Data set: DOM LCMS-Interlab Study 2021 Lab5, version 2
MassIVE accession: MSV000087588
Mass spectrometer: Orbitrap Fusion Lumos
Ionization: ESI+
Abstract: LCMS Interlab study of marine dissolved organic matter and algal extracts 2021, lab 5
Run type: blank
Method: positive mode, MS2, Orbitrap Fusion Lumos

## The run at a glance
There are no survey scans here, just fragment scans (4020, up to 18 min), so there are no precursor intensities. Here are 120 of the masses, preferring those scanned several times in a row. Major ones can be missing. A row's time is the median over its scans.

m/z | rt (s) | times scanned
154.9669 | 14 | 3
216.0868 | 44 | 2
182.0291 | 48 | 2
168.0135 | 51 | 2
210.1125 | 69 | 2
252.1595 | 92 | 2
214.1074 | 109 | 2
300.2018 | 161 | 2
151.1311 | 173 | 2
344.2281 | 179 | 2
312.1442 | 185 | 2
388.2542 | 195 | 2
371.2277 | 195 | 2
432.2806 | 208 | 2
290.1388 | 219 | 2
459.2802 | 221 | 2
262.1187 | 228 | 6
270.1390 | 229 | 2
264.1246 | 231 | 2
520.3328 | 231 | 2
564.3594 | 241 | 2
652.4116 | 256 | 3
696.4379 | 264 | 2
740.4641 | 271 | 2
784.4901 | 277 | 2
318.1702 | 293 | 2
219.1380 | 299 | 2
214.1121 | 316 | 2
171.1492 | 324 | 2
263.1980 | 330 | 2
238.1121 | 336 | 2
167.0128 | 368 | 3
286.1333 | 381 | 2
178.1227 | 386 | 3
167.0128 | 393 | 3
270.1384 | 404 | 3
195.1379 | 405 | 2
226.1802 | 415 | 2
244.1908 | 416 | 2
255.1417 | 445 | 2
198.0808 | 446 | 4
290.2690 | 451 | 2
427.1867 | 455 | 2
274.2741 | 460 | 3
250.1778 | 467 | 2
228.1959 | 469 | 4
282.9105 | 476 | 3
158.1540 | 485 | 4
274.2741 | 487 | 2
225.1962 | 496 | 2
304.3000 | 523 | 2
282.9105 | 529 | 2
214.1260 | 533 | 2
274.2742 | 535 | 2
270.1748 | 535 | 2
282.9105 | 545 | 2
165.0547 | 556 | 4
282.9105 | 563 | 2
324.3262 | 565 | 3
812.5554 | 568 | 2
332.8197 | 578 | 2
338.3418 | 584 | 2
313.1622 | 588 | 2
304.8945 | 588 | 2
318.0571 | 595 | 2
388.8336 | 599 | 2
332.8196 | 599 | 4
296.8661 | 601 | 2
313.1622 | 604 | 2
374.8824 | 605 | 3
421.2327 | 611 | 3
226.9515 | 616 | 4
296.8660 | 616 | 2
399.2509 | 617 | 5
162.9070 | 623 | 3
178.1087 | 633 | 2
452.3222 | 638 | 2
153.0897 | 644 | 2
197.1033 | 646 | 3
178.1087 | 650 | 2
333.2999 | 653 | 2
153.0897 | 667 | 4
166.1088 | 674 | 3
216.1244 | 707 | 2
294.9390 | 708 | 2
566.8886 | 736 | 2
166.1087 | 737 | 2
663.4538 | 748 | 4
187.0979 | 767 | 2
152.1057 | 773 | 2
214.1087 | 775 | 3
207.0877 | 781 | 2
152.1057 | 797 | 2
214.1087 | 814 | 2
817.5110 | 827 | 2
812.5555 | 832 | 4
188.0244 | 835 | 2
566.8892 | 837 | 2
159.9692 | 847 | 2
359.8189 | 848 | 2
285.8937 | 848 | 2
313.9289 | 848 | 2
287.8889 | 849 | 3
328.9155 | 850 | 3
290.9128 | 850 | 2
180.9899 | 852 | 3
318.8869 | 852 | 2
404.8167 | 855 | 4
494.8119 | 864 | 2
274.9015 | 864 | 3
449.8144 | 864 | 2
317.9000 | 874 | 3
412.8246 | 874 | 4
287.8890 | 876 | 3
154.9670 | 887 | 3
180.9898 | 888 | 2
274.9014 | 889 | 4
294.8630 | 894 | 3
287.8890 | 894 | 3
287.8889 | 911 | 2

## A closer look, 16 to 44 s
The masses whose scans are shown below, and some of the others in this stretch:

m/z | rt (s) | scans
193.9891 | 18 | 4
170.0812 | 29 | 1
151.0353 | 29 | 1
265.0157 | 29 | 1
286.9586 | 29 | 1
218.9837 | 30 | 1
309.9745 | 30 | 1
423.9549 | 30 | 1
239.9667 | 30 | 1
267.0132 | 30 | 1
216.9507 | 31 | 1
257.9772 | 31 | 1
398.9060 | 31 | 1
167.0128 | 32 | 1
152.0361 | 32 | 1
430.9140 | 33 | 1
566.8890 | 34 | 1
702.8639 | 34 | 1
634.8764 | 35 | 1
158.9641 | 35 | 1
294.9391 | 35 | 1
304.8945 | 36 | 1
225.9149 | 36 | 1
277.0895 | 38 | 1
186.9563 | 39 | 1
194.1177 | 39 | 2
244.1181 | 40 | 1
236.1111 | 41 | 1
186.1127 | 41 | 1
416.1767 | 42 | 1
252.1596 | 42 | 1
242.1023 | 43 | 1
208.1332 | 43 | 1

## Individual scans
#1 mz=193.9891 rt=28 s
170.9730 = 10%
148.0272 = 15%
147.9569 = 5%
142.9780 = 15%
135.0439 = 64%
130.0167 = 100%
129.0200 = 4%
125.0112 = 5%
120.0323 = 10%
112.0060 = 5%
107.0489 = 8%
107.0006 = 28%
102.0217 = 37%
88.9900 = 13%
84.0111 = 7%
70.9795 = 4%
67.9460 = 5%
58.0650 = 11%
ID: Reads as calcium adduct ion (CaC4H9NO3Cl+). Confidence 0.63.

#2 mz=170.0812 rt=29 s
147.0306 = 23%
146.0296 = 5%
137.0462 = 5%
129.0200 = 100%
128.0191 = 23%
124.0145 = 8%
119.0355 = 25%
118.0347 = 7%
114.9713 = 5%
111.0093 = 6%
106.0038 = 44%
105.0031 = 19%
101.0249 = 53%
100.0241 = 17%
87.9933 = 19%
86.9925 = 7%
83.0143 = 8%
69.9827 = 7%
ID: Best ion formula, uncertain: C8H12NO3+. This scan alone may not settle the call. Some main peaks are unassigned, so the spectrum may be mixed.

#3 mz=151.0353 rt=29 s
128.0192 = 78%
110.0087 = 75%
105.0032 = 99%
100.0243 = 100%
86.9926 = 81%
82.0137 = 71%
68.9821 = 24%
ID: Reads as magnesium adduct ion (MgC5H7N2O2+). Confidence 0.79.

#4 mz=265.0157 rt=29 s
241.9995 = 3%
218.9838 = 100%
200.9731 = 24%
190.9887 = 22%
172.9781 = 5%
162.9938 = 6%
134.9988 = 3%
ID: Reads as metal adduct ion. Confidence 0.66.

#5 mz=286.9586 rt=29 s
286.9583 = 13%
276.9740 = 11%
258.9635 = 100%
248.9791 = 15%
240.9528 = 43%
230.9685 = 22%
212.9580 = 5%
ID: Reads as inorganic or metal-containing ion. Confidence 0.80.

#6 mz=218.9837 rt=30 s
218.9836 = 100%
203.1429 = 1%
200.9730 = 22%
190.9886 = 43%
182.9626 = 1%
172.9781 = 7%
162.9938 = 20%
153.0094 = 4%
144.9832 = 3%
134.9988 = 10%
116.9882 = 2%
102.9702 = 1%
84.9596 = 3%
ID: Best ion formula, uncertain: C7H4N2NaO3S+. This spectrum alone may not be enough to confirm it. Confidence 0.69.
Annotated peaks:
  m/z 218.9836 precursor
  m/z 190.9886 C6H4N2NaO2S+ loss of CO
  m/z 162.9938 C5H4N2NaOS+ loss of C2O2
  m/z 134.9988 C4H4N2NaS+ loss of C3O3

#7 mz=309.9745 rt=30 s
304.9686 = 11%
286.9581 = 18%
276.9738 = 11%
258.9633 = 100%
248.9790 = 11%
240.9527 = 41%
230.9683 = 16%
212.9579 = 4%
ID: Reads as inorganic or metal-containing ion. Confidence 0.80.

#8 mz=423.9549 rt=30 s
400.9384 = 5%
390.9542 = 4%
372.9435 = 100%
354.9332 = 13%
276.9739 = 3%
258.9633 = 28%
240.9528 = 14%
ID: Reads as inorganic or metal-containing ion. Confidence 0.80.

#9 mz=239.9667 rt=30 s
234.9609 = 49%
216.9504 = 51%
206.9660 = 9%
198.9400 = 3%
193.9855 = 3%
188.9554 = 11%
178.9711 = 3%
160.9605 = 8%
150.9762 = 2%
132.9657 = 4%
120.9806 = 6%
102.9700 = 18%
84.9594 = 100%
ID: Reads as inorganic or metal-containing ion. Confidence 0.80.

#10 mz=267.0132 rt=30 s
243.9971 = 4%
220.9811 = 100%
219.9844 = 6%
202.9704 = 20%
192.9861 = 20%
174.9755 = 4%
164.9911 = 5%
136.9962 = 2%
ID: Reads as inorganic or metal-containing ion. Confidence 0.80.

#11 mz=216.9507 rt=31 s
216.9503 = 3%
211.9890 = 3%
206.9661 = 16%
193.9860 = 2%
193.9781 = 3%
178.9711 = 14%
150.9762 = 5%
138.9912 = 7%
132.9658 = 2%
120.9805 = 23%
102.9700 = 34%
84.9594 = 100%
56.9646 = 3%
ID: Reads as inorganic or metal-containing ion. Confidence 0.80.

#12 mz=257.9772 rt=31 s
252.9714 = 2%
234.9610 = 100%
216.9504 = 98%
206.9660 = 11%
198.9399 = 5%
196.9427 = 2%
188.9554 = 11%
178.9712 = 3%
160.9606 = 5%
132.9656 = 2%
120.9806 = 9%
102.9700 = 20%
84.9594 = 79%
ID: Reads as inorganic or metal-containing ion. Confidence 0.80.

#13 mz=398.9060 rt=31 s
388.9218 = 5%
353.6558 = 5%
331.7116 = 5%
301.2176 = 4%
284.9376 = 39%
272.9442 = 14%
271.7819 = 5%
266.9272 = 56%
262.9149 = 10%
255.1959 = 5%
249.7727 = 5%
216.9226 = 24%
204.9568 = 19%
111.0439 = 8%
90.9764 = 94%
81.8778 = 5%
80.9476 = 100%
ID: Reads as inorganic or metal-containing ion. Confidence 0.80.

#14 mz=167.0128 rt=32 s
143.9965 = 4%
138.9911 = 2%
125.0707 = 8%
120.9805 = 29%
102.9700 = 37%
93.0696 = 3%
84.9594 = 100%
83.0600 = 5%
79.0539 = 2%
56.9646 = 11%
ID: Reads as inorganic or metal-containing ion. Confidence 0.80.

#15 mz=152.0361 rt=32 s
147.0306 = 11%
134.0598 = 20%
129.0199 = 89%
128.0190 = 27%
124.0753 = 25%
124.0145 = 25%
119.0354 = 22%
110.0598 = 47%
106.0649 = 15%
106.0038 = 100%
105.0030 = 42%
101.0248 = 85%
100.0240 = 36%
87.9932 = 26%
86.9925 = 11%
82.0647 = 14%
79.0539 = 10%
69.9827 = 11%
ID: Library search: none. No formula scored well.

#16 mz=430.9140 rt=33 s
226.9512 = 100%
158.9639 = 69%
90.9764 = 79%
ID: Reads as salt cluster ion. Confidence 0.80.

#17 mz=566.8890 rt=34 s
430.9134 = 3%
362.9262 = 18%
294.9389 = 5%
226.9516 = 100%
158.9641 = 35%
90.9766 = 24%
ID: Reads as salt cluster ion. Confidence 0.80.

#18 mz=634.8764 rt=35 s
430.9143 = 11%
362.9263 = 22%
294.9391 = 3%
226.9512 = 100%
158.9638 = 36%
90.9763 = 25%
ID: Reads as salt cluster ion. Confidence 0.80.

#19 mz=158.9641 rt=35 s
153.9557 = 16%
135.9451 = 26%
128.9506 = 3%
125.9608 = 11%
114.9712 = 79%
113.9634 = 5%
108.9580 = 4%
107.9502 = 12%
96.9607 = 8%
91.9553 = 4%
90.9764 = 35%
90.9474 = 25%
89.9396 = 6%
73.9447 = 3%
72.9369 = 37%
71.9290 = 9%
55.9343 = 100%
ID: Reads as salt cluster ion. Confidence 0.80.

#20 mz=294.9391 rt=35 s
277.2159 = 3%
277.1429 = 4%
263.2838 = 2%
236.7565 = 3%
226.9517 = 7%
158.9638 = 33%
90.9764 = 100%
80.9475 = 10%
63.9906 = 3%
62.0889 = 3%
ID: Reads as salt cluster ion. Confidence 0.80.

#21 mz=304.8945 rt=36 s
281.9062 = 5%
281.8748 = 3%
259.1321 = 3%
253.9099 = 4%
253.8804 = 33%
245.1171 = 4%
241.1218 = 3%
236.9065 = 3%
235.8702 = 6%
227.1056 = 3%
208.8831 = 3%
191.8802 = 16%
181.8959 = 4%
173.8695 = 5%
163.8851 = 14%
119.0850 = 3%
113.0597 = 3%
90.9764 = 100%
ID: Reads as inorganic or metal-containing ion. Confidence 0.80.

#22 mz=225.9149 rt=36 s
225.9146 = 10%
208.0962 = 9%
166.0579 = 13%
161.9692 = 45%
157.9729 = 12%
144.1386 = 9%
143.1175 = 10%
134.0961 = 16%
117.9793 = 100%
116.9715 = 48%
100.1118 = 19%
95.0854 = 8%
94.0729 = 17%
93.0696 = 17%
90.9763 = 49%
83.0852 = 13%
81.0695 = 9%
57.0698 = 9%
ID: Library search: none. No formula scored well.

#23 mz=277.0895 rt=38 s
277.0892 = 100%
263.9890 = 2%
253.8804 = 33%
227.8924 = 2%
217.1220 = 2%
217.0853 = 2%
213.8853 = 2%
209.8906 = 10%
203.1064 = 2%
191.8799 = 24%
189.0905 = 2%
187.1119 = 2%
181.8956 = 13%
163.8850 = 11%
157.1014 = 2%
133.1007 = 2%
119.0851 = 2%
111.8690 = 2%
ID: Composition C9H18NaO8+; not identified further. This ion alone may not settle the call.

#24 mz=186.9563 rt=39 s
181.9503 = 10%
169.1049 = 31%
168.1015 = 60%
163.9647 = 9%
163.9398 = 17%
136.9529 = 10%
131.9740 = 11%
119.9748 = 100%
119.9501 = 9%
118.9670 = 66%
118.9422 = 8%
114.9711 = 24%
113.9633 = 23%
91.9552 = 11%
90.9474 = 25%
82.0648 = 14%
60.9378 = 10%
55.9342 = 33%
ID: Reads as inorganic or metal-containing ion. Confidence 0.80.

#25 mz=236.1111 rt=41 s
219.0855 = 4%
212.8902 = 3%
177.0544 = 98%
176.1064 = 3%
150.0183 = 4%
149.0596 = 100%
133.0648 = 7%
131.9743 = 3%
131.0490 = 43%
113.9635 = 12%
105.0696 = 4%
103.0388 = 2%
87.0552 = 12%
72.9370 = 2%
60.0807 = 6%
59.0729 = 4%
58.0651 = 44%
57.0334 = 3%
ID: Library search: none. No formula scored well. By mass alone: 87.0552 C3H7N2O+, 60.0807 C3H10N+, 58.0651 C3H8N+.

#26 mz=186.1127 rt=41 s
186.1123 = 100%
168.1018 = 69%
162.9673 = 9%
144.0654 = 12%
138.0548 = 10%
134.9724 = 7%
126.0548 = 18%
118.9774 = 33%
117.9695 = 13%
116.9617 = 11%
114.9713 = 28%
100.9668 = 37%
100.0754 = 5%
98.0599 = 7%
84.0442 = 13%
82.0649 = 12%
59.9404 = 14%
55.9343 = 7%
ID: Likely formula C9H15NO3 ([M+H]+, ion C9H16NO3+).

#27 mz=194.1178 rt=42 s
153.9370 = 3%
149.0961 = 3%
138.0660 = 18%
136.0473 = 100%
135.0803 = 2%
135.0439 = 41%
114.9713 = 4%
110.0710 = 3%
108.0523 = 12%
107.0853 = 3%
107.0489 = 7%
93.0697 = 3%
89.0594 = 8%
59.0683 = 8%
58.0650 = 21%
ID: Likely formula C11H15NO2 ([M+H]+, ion C11H16NO2+). Some main peaks are unassigned, so the spectrum may be mixed.

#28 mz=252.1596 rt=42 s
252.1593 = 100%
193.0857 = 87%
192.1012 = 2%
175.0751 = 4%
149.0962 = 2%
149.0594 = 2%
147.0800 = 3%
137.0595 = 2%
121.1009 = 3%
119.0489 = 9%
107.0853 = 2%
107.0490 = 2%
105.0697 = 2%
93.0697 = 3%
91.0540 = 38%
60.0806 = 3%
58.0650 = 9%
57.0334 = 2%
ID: Likely formula C14H22NO3 ([M]+, ion C14H22NO3+). Confidence 0.87.
Chance of each structure for C14H22NO3 [M]+:
  C[N+](C)(C)CCOC(=O)C(O)Cc1ccccc1 (in silico): 14%
  none of these: 86%
Annotated peaks:
  m/z 252.1593 precursor
  m/z 193.0857 C11H13O3+ loss of C3H9N
  m/z 175.0751 C11H11O2+
  m/z 119.0489 C8H7O+
  m/z 91.0540 C7H7+
  m/z 58.0650 C3H8N+

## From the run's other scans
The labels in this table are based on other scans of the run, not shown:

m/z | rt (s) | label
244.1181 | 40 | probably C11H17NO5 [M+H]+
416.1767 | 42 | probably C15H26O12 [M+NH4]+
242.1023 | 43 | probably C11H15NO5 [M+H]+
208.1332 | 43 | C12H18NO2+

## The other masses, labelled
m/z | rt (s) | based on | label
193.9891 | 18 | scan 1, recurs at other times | probably a calcium adduct ion (perhaps background, or a peak's tail)
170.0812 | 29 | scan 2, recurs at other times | tentatively C8H12NO3+ (the spectrum may be mixed) (perhaps background, or a peak's tail)
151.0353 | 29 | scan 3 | probably a magnesium adduct ion
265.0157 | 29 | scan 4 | probably a metal adduct ion
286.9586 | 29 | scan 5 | probably an inorganic or metal-containing ion
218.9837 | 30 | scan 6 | tentatively C7H4N2NaO3S+
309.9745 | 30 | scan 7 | probably an inorganic or metal-containing ion
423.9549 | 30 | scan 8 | probably an inorganic or metal-containing ion
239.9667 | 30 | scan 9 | probably an inorganic or metal-containing ion
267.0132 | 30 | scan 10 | probably an inorganic or metal-containing ion
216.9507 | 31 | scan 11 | probably an inorganic or metal-containing ion
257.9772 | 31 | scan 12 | probably an inorganic or metal-containing ion
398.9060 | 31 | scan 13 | probably an inorganic or metal-containing ion
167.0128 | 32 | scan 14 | probably an inorganic or metal-containing ion
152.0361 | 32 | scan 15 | unlabelled
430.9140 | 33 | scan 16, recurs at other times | probably a salt cluster ion (perhaps background, or a peak's tail)
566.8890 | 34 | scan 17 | probably a salt cluster ion
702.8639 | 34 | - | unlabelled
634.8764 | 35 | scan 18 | probably a salt cluster ion
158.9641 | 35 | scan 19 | probably a salt cluster ion
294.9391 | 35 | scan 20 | probably a salt cluster ion
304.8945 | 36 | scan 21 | probably an inorganic or metal-containing ion
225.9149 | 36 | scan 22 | unlabelled
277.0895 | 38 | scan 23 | probably C9H18NaO8+
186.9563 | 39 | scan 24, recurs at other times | probably an inorganic or metal-containing ion (perhaps background, or a peak's tail)
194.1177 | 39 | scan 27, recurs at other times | probably C11H15NO2 [M+H]+ (the spectrum may be mixed) (perhaps background, or a peak's tail)
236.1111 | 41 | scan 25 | unlabelled
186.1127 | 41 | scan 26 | probably C9H15NO3 [M+H]+
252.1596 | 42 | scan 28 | probably C14H22NO3 [M]+